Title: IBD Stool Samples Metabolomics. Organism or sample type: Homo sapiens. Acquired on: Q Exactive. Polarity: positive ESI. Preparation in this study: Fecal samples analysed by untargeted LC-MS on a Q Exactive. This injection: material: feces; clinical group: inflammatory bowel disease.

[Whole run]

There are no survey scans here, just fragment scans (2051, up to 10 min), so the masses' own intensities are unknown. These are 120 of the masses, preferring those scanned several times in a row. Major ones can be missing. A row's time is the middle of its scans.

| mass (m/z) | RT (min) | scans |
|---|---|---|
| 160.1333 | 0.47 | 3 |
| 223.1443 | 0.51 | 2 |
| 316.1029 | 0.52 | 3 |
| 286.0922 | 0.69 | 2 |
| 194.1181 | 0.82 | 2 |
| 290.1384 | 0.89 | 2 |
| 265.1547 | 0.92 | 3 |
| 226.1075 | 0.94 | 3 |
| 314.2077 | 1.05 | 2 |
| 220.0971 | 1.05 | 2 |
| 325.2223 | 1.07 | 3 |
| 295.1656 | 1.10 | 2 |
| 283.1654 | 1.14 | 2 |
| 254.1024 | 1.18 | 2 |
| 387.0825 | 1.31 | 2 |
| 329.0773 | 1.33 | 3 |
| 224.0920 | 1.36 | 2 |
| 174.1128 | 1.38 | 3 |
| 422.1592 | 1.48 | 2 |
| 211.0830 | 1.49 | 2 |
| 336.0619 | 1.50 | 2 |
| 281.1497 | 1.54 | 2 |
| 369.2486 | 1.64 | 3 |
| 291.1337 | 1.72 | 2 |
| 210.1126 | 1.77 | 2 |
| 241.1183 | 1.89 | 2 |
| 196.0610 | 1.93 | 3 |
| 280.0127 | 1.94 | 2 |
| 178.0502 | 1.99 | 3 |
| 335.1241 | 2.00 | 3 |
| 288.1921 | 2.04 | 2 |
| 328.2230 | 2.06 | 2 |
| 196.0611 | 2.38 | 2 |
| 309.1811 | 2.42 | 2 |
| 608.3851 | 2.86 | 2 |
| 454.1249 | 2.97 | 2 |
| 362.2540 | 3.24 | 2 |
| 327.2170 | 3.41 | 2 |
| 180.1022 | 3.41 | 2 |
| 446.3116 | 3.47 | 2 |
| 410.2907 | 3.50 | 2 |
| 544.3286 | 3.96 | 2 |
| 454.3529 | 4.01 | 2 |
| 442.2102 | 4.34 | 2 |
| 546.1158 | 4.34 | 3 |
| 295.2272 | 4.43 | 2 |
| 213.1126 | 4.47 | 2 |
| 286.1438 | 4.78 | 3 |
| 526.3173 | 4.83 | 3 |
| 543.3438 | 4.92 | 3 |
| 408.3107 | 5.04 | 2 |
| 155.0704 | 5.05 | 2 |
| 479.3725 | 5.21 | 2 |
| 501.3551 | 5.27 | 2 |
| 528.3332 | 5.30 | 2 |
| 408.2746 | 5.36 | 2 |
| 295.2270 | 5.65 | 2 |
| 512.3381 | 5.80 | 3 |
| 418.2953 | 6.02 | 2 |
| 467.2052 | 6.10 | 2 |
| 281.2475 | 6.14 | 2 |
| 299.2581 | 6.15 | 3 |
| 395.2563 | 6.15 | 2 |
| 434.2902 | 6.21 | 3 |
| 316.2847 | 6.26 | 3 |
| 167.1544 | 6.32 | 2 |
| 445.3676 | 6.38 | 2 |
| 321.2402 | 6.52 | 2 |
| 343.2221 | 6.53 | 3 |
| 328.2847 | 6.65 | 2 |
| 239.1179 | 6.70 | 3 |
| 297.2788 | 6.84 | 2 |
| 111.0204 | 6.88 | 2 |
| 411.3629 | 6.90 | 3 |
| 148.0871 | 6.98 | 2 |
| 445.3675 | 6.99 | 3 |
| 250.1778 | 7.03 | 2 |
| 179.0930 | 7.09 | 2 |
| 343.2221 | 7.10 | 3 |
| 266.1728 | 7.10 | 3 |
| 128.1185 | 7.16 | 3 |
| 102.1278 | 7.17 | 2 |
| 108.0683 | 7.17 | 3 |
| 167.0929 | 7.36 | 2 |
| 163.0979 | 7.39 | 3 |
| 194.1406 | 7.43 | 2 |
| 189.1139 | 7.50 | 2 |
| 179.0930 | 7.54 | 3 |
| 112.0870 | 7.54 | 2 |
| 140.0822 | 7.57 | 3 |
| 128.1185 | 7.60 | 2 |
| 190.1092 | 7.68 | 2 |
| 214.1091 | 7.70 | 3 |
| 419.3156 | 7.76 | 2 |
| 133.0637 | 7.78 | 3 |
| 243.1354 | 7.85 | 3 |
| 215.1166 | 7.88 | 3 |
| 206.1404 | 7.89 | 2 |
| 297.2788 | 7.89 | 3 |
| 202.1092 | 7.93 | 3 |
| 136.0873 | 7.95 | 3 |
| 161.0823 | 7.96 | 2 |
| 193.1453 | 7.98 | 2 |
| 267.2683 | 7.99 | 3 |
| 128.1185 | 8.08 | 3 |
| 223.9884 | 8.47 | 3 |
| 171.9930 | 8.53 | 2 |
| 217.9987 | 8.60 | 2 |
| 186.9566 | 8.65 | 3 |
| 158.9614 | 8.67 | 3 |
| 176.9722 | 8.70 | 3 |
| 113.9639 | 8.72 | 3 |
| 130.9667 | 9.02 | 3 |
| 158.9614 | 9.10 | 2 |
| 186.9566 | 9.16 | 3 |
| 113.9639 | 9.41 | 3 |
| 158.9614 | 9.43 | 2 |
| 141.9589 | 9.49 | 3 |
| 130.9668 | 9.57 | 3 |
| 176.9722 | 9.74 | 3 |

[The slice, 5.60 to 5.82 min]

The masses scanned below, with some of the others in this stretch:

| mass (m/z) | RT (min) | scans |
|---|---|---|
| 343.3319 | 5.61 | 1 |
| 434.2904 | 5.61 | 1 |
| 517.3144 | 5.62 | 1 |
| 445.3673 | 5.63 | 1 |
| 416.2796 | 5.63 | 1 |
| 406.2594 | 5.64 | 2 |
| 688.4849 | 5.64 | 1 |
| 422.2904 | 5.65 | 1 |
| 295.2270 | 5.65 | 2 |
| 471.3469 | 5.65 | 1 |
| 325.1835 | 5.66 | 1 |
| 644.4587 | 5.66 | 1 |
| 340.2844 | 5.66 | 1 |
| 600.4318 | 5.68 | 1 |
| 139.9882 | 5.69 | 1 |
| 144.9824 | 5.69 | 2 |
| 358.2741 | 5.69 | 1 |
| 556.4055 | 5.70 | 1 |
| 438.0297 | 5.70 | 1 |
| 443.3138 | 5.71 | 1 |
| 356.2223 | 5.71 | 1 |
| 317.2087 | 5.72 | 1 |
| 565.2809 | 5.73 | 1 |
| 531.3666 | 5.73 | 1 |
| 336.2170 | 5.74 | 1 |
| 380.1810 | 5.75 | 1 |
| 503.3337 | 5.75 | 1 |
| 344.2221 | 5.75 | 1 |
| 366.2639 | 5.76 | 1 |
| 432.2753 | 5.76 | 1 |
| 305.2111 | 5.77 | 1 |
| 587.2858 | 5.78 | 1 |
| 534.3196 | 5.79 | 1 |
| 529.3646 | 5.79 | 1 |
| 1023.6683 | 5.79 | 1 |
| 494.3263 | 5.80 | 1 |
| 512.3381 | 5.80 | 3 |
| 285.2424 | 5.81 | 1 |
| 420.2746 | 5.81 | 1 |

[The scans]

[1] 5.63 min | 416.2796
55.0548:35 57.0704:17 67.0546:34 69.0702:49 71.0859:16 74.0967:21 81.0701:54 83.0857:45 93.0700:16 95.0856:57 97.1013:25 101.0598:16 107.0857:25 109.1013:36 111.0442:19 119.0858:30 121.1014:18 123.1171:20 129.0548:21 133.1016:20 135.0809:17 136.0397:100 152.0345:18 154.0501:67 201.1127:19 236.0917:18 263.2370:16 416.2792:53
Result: Ion formula C25H38NO4+; adduct and structure open. Likely class: Benzene and substituted derivatives.
Annotated peaks: 55.0548 = C4H7+ | 57.0704 = C4H9+ | 67.0546 = C5H7+ | 69.0702 = C5H9+ | 71.0859 = C5H11+ | 74.0967 = C4H12N+ | 81.0701 = C6H9+ | 83.0857 = C6H11+ | 93.0700 = C7H9+ | 95.0856 = C7H11+ | 97.1013 = C7H13+ | 101.0598 = C5H9O2+ | 107.0857 = C8H11+ | 109.1013 = C8H13+ | 111.0442 = C6H7O2+ | 119.0858 = C9H11+ | 121.1014 = C9H13+ | 123.1171 = C9H15+ | 129.0548 = C6H9O3+ | 133.1016 = C10H13+ | 135.0809 = C9H11O+ | 136.0397 = C7H6NO2+ | 152.0345 = C7H6NO3+ | 154.0501 = C7H8NO3+ | 201.1127 = C10H17O4+ | 236.0917 = C12H14NO4+ | 263.2370 = C18H31O+ | 416.2792 = C25H38NO4+ precursor

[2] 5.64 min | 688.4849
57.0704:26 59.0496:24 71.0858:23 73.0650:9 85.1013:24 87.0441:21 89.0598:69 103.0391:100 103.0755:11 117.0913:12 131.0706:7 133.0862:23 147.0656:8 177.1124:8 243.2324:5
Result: Ion C33H70NO13+, likely [M+NH4]+ of C33H66O13; structure open.
Annotated peaks: 57.0704 = C4H9+ | 59.0496 = C3H7O+ | 71.0858 = C5H11+ | 73.0650 = C4H9O+ | 85.1013 = C6H13+ | 87.0441 = C4H7O2+ | 89.0598 = C4H9O2+ | 103.0391 = C4H7O3+ | 103.0755 = C5H11O2+ | 117.0913 = C6H13O2+ | 131.0706 = C6H11O3+ | 133.0862 = C6H13O3+ | 147.0656 = C6H11O4+ | 177.1124 = C8H17O4+ | 243.2324 = C15H31O2+
Chance of each structure for C33H66O13 [M+NH4]+: CCCCCCCCCCCOCCOCCOCCOCCOCCOCCOCCOCCOCCOCCOCC(=O)O (in silico), p=19% | something else, p=81%

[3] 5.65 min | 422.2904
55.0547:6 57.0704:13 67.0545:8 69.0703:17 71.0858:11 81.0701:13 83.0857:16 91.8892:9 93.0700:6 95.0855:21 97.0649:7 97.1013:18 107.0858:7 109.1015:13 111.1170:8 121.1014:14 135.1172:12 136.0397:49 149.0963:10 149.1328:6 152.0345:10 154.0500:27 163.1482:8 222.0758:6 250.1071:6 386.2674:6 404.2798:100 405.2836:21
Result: Ion formula C24H40NO5+; adduct and structure open. Likely class: Benzene and substituted derivatives.
Annotated peaks: 55.0547 = C4H7+ | 57.0704 = C4H9+ | 67.0545 = C5H7+ | 69.0703 = C5H9+ | 71.0858 = C5H11+ | 81.0701 = C6H9+ | 83.0857 = C6H11+ | 93.0700 = C7H9+ | 95.0855 = C7H11+ | 97.0649 = C6H9O+ | 97.1013 = C7H13+ | 107.0858 = C8H11+ | 109.1015 = C8H13+ | 111.1170 = C8H15+ | 121.1014 = C9H13+ | 135.1172 = C10H15+ | 136.0397 = C7H6NO2+ | 149.0963 = C10H13O+ | 149.1328 = C11H17+ | 152.0345 = C7H6NO3+ | 154.0500 = C7H8NO3+ | 163.1482 = C12H19+ | 222.0758 = C11H12NO4+ | 250.1071 = C13H16NO4+ | 404.2798 = C24H38NO4+ (H2O lost)

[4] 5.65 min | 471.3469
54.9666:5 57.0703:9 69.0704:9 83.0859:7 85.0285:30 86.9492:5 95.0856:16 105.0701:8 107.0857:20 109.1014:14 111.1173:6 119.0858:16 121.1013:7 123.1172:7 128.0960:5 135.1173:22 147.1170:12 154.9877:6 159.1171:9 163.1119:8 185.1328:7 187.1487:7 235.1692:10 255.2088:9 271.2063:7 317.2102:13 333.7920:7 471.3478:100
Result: Likely enoxolone, CC1(C(=O)O)CCC2(C)CCC3(C)C(=CC(=O)C4C5(C)CCC(O)C(C)(C)C5CCC43C)C2C1 (C30H46O4, [M+H]+).
Annotated peaks: 57.0703 = C4H9+ | 69.0704 = C5H9+ | 83.0859 = C6H11+ | 85.0285 = C4H5O2+ | 95.0856 = C7H11+ | 105.0701 = C8H9+ | 107.0857 = C8H11+ | 109.1014 = C8H13+ | 111.1173 = C8H15+ | 119.0858 = C9H11+ | 121.1013 = C9H13+ | 123.1172 = C9H15+ | 135.1173 = C10H15+ | 147.1170 = C11H15+ | 159.1171 = C12H15+ | 163.1119 = C11H15O+ | 185.1328 = C14H17+ | 187.1487 = C14H19+ | 235.1692 = C15H23O2+ | 271.2063 = C19H27O+ | 471.3478 = C30H47O4+ precursor
Chance of each structure for C30H46O4 [M+H]+: enoxolone, CC1(C(=O)O)CCC2(C)CCC3(C)C(=CC(=O)C4C5(C)CCC(O)C(C)(C)C5CCC43C)C2C1, p=73% | COC(=O)C1(C)CCC2(C)CCC3C(=CC(=O)C4C3(C)CCC3C(C)(C)C(O)CCC34C)C2C1, p=9% | Obtusilin, CC1CCC2(C(=O)O)CCC3(C)C(=CC(=O)C4C5(C)CCC(O)C(C)(C)C5CCC43C)C2C1C, p=4% | something else, p=14%

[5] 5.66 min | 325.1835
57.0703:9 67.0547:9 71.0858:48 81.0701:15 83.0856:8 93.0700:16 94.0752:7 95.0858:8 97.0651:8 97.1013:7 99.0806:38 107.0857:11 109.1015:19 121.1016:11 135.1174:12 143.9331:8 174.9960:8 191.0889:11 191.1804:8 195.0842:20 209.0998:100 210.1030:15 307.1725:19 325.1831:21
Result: Ion formula C18H29O3S+; adduct and structure open.
Annotated peaks: 57.0703 = C4H9+ | 67.0547 = C5H7+ | 71.0858 = C5H11+ | 81.0701 = C6H9+ | 83.0856 = C6H11+ | 93.0700 = C7H9+ | 95.0858 = C7H11+ | 97.0651 = C6H9O+ | 97.1013 = C7H13+ | 99.0806 = C6H11O+ | 107.0857 = C8H11+ | 109.1015 = C8H13+ | 121.1016 = C9H13+ | 135.1174 = C10H15+ | 191.0889 = C12H15S+ | 191.1804 = C14H23+ | 195.0842 = C11H15OS+ | 209.0998 = C12H17OS+ | 307.1725 = C18H27O2S+ (H2O lost) | 325.1831 = C18H29O3S+ precursor

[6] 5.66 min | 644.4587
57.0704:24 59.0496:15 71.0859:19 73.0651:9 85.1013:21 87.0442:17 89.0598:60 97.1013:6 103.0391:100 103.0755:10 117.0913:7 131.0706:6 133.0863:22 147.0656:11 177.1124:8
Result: Ion C31H66NO12+, likely [M+NH4]+ of C31H62O12; structure open. Likely class: Carboxylic acids and derivatives.
Annotated peaks: 57.0704 = C4H9+ | 59.0496 = C3H7O+ | 71.0859 = C5H11+ | 73.0651 = C4H9O+ | 85.1013 = C6H13+ | 87.0442 = C4H7O2+ | 89.0598 = C4H9O2+ | 97.1013 = C7H13+ | 103.0391 = C4H7O3+ | 103.0755 = C5H11O2+ | 117.0913 = C6H13O2+ | 131.0706 = C6H11O3+ | 133.0863 = C6H13O3+ | 147.0656 = C6H11O4+ | 177.1124 = C8H17O4+
Chance of each structure for C31H62O12 [M+NH4]+: CCCCCCCCCCCOCCOCCOCCOCCOCCOCCOCCOCCOCCOCC(=O)O, p=49% | something else, p=51%

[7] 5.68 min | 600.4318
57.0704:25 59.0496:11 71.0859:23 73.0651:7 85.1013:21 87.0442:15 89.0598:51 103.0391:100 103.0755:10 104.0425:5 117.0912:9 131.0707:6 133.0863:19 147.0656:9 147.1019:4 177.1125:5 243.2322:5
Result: Ion C29H62NO11+, likely [M+NH4]+ of C29H58O11; structure open.
Annotated peaks: 57.0704 = C4H9+ | 59.0496 = C3H7O+ | 71.0859 = C5H11+ | 73.0651 = C4H9O+ | 85.1013 = C6H13+ | 87.0442 = C4H7O2+ | 89.0598 = C4H9O2+ | 103.0391 = C4H7O3+ | 103.0755 = C5H11O2+ | 117.0912 = C6H13O2+ | 131.0707 = C6H11O3+ | 133.0863 = C6H13O3+ | 147.0656 = C6H11O4+ | 147.1019 = C7H15O3+ | 177.1125 = C8H17O4+ | 243.2322 = C15H31O2+
Chance of each structure for C29H58O11 [M+NH4]+: CCCCCCCCCCCOCCOCCOCCOCCOCCOCCOCCOCCOCC(=O)O (in silico), p=19% | something else, p=81%

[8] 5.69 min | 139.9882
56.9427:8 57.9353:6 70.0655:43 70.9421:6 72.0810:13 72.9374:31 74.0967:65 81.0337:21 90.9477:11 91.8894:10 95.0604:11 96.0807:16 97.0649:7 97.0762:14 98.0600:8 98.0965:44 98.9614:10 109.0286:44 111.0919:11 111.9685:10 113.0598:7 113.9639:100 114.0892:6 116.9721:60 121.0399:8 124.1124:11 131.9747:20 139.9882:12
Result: Reads as inorganic or metal-containing ion. This scan alone may not settle the call.

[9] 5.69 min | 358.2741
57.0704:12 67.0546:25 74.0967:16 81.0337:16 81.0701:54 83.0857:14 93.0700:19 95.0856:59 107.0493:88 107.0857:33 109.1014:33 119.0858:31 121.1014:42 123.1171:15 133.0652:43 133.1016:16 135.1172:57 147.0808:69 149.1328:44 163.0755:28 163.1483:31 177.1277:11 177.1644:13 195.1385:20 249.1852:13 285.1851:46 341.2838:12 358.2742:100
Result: Ion C23H36NO2+, likely [M+H]+ of C23H35NO2; structure open.
Annotated peaks: 57.0704 = C4H9+ | 67.0546 = C5H7+ | 74.0967 = C4H12N+ | 81.0337 = C5H5O+ | 81.0701 = C6H9+ | 83.0857 = C6H11+ | 93.0700 = C7H9+ | 95.0856 = C7H11+ | 107.0493 = C7H7O+ | 107.0857 = C8H11+ | 109.1014 = C8H13+ | 119.0858 = C9H11+ | 121.1014 = C9H13+ | 123.1171 = C9H15+ | 133.0652 = C9H9O+ | 133.1016 = C10H13+ | 135.1172 = C10H15+ | 147.0808 = C10H11O+ | 149.1328 = C11H17+ | 163.0755 = C10H11O2+ | 163.1483 = C12H19+ | 177.1277 = C12H17O+ | 177.1644 = C13H21+ | 195.1385 = C12H19O2+ | 249.1852 = C16H25O2+ | 285.1851 = C19H25O2+ (C4H11N lost) | 358.2742 = C23H36NO2+ precursor
Chance of each structure for C23H35NO2 [M+H]+: CC(C)CNC(=O)C=CC=CCCCCCCCCc1ccc(O)cc1 (in silico), p=21% | something else, p=79%

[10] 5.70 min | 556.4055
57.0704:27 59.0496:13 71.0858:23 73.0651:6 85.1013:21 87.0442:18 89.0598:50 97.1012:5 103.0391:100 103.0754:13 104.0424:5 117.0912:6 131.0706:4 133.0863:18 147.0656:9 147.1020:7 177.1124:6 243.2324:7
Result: [M+NH4]+ of C27H54O10; probably CCCCCCCCCCCOCCOCCOCCOCCOCCOCCOCCOCC(=O)O or a near isomer. Likely class: Carboxylic acids and derivatives.
Annotated peaks: 57.0704 = C4H9+ | 59.0496 = C3H7O+ | 71.0858 = C5H11+ | 73.0651 = C4H9O+ | 85.1013 = C6H13+ | 87.0442 = C4H7O2+ | 89.0598 = C4H9O2+ | 97.1012 = C7H13+ | 103.0391 = C4H7O3+ | 103.0754 = C5H11O2+ | 117.0912 = C6H13O2+ | 131.0706 = C6H11O3+ | 133.0863 = C6H13O3+ | 147.0656 = C6H11O4+ | 147.1020 = C7H15O3+ | 177.1124 = C8H17O4+ | 243.2324 = C15H31O2+

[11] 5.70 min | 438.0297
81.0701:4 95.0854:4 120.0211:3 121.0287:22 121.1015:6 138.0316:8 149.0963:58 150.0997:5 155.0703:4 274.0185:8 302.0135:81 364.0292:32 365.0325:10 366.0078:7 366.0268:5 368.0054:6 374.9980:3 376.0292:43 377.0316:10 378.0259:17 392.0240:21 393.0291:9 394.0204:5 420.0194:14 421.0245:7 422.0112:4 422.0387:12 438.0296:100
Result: Mass differences fit H2O to 420.0194, CH2O2 to 392.0240, C2H2O3 to 364.0292. Fragments with one fitting formula: 149.0963 C10H13O+, 121.1015 C9H13+, 95.0854 C7H11+, 81.0701 C6H9+.

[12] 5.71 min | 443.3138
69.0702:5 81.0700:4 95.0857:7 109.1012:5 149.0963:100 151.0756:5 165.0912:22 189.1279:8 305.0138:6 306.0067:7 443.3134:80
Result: Best ion formula, uncertain: C26H44NaO4+.
Annotated peaks: 69.0702 = C5H9+ | 81.0700 = C6H9+ | 95.0857 = C7H11+ | 109.1012 = C8H13+ | 149.0963 = C10H13O+ | 151.0756 = C9H11O2+ | 165.0912 = C10H13O2+ | 189.1279 = C13H17O+ | 443.3134 = C26H44NaO4+ precursor
Chance of each structure for C26H44O4 [M+Na]+: CC(CCO)CCCC(C)(C)C1=CC(=O)C(C(C)(C)CCCC(C)CCO)=CC1=O, p=11% | something else, p=89%

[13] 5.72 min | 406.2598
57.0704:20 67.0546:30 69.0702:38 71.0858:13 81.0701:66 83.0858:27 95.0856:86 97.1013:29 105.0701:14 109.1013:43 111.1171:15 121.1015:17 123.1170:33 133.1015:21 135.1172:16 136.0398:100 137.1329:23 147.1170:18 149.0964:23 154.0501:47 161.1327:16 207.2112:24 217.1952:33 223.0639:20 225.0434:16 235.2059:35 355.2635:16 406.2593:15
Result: Ion C23H36NO5+, likely [M+H]+ of C23H35NO5; structure open. Likely class: Benzene and substituted derivatives.
Annotated peaks: 57.0704 = C4H9+ | 67.0546 = C5H7+ | 69.0702 = C5H9+ | 71.0858 = C5H11+ | 81.0701 = C6H9+ | 83.0858 = C6H11+ | 95.0856 = C7H11+ | 97.1013 = C7H13+ | 105.0701 = C8H9+ | 109.1013 = C8H13+ | 111.1171 = C8H15+ | 121.1015 = C9H13+ | 123.1170 = C9H15+ | 133.1015 = C10H13+ | 135.1172 = C10H15+ | 136.0398 = C7H6NO2+ | 137.1329 = C10H17+ | 147.1170 = C11H15+ | 149.0964 = C10H13O+ | 154.0501 = C7H8NO3+ | 161.1327 = C12H17+ | 207.2112 = C15H27+ | 217.1952 = C16H25+ | 235.2059 = C16H27O+ | 406.2593 = C23H36NO5+ precursor

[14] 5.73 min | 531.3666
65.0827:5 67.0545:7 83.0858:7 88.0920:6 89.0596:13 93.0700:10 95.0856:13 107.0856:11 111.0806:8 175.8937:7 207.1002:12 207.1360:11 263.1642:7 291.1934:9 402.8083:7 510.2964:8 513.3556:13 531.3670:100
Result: Best ion formula, uncertain: C32H51O6+. This scan alone may not settle the call.

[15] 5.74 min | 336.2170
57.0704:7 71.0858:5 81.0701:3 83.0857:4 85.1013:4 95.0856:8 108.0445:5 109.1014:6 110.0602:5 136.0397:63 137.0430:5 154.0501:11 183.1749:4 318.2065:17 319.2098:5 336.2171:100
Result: [M+H]+ of C19H29NO4; a weak lead is 5-(dodecanoylamino)-2-hydroxybenzoic acid, CCCCCCCCCCCC(=O)Nc1ccc(O)c(C(=O)O)c1 or something close to it. Likely class: Benzene and substituted derivatives.
Annotated peaks: 57.0704 = C4H9+ | 71.0858 = C5H11+ | 81.0701 = C6H9+ | 83.0857 = C6H11+ | 85.1013 = C6H13+ | 95.0856 = C7H11+ | 108.0445 = C6H6NO+ | 109.1014 = C8H13+ | 110.0602 = C6H8NO+ | 136.0397 = C7H6NO2+ | 154.0501 = C7H8NO3+ | 183.1749 = C12H23O+ | 318.2065 = C19H28NO3+ (H2O lost) | 336.2171 = C19H30NO4+ precursor

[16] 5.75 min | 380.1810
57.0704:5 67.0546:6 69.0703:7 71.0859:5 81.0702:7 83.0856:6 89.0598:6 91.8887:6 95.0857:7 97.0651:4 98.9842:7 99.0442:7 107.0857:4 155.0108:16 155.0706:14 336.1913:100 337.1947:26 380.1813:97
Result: Elutes with scan 15, and the two masses fit one molecule, C19H29NO4, as [M+H]+ there and [M+2Na-H]+ here. Going by this scan only: Mass differences fit CO2 to 336.1913. Fragments with one fitting formula: 155.0706 C8H11O3+, 99.0442 C5H7O2+, 95.0857 C7H11+, 89.0598 C4H9O2+, 83.0856 C6H11+, 81.0702 C6H9+, 69.0703 C5H9+, 67.0546 C5H7+, 57.0704 C4H9+.

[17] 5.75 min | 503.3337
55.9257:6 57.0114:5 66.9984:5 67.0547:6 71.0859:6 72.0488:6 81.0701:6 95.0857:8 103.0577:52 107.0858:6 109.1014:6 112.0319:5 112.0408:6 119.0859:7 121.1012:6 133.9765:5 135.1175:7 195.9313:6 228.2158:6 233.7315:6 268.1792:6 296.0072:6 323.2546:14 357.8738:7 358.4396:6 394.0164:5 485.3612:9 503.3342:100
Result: Best ion formula, uncertain: C28H48NaO6+. This scan alone may not settle the call.

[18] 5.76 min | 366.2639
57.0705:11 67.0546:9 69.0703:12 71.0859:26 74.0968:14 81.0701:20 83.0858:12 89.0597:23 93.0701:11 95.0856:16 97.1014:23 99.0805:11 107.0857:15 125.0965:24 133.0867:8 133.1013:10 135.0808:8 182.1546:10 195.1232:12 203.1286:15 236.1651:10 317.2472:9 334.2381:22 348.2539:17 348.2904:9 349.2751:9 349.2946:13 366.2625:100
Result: Ion C21H36NO4+, likely [M+H]+ of C21H35NO4; structure open.
Annotated peaks: 57.0705 = C4H9+ | 67.0546 = C5H7+ | 69.0703 = C5H9+ | 71.0859 = C5H11+ | 74.0968 = C4H12N+ | 81.0701 = C6H9+ | 83.0858 = C6H11+ | 93.0701 = C7H9+ | 95.0856 = C7H11+ | 97.1014 = C7H13+ | 99.0805 = C6H11O+ | 107.0857 = C8H11+ | 125.0965 = C8H13O+ | 133.1013 = C10H13+ | 135.0808 = C9H11O+ | 182.1546 = C11H20NO+ | 203.1286 = C10H19O4+ | 236.1651 = C14H22NO2+ | 334.2381 = C20H32NO3+ (CH4O lost) | 348.2539 = C21H34NO3+ (H2O lost) | 366.2625 = C21H36NO4+ precursor

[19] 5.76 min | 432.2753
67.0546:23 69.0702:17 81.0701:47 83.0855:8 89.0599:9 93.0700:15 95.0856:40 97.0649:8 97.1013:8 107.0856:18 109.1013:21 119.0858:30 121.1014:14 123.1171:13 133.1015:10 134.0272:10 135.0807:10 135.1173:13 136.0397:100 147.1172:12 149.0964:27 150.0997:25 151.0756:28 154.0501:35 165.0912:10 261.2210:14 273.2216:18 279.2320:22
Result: Ion C25H38NO5+, likely [M+H]+ of C25H37NO5; structure open.
Annotated peaks: 67.0546 = C5H7+ | 69.0702 = C5H9+ | 81.0701 = C6H9+ | 83.0855 = C6H11+ | 93.0700 = C7H9+ | 95.0856 = C7H11+ | 97.0649 = C6H9O+ | 97.1013 = C7H13+ | 107.0856 = C8H11+ | 109.1013 = C8H13+ | 119.0858 = C9H11+ | 121.1014 = C9H13+ | 123.1171 = C9H15+ | 133.1015 = C10H13+ | 135.0807 = C9H11O+ | 135.1173 = C10H15+ | 136.0397 = C7H6NO2+ | 147.1172 = C11H15+ | 149.0964 = C10H13O+ | 151.0756 = C9H11O2+ | 154.0501 = C7H8NO3+ | 165.0912 = C10H13O2+ | 261.2210 = C18H29O+ | 273.2216 = C19H29O+ | 279.2320 = C18H31O2+

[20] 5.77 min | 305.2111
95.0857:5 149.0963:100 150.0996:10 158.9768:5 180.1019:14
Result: Ion C19H29O3+, likely [M+H]+ of C19H28O3; structure open.
Annotated peaks: 95.0857 = C7H11+ | 149.0963 = C10H13O+
Chance of each structure for C19H28O3 [M+H]+: Cc1cc(C)c2c(c1C)OC(C)(CCCC(C)C(=O)O)CC2 (in silico), p=15% | something else, p=85%

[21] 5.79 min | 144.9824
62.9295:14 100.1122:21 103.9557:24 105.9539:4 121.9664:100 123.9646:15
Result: Reads as inorganic or metal-containing ion.

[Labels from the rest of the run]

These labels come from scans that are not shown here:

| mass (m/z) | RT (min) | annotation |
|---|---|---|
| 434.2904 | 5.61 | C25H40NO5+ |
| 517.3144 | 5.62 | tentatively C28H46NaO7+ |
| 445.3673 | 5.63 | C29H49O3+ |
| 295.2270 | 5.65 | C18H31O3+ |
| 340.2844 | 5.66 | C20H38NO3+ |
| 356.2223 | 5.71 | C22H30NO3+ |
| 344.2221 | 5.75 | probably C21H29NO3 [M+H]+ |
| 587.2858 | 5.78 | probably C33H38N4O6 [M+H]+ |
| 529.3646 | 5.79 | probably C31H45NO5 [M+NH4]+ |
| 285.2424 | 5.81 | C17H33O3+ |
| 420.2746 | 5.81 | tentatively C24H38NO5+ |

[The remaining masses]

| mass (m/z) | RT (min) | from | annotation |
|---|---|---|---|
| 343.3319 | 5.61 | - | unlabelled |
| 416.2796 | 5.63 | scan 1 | C25H38NO4+ |
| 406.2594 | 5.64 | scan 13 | probably C23H35NO5 [M+H]+ |
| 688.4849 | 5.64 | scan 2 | probably C33H66O13 [M+NH4]+ |
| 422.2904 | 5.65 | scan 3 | C24H40NO5+ |
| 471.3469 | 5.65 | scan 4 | likely enoxolone, C30H46O4 [M+H]+ |
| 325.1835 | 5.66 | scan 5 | C18H29O3S+ |
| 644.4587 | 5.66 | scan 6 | probably C31H62O12 [M+NH4]+ |
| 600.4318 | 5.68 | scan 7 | probably C29H58O11 [M+NH4]+ |
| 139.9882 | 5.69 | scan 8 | probably an inorganic or metal-containing ion |
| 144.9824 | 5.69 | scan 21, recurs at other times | probably an inorganic or metal-containing ion (perhaps background, or a peak's tail) |
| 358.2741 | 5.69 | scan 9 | probably C23H35NO2 [M+H]+ |
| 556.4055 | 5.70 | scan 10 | likely CCCCCCCCCCCOCCOCCOCCOCCOCCOCCOCCOCC(=O)O or an isomer, C27H54O10 [M+NH4]+, usually a lab contaminant |
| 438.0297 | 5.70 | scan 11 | unlabelled |
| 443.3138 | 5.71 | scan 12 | tentatively C26H44NaO4+ |
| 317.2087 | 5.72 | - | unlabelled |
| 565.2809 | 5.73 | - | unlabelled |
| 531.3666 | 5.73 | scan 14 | tentatively C32H51O6+ |
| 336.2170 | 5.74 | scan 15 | tentatively 5-(dodecanoylamino)-2-hydroxybenzoic acid or an isomer, C19H29NO4 [M+H]+ |
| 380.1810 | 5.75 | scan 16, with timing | probably [M+2Na-H]+ of the molecule that gives 336.2170 (tentatively 5-(dodecanoylamino)-2-hydroxybenzoic acid or an isomer) |
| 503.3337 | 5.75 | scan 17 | tentatively C28H48NaO6+ |
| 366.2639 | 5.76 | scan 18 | probably C21H35NO4 [M+H]+ |
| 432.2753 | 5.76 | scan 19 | probably C25H37NO5 [M+H]+ |
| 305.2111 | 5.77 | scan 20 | probably C19H28O3 [M+H]+ |
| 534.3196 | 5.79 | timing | probably [M+Na]+ of the molecule that gives 529.3646 (C31H45NO5) |
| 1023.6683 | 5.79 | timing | probably [2M+H]+ of the molecule that gives 529.3646 (C31H45NO5) |
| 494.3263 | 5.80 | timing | probably [M+H-H2O]+ of the molecule that gives 529.3646 (C31H45NO5) |
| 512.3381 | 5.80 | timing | probably [M+H]+ of the molecule that gives 529.3646 (C31H45NO5) |

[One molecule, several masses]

- At 5.74 min, 2 masses probably come from one molecule, tentatively 5-(dodecanoylamino)-2-hydroxybenzoic acid or an isomer (C19H29NO4): 336.2170 [M+H]+ and 380.1810 [M+2Na-H]+.
- At 5.79 min, 5 masses probably come from one molecule, C31H45NO5: 529.3646 [M+NH4]+, 512.3381 [M+H]+, 534.3196 [M+Na]+, 494.3263 [M+H-H2O]+ and 1023.6683 [2M+H]+.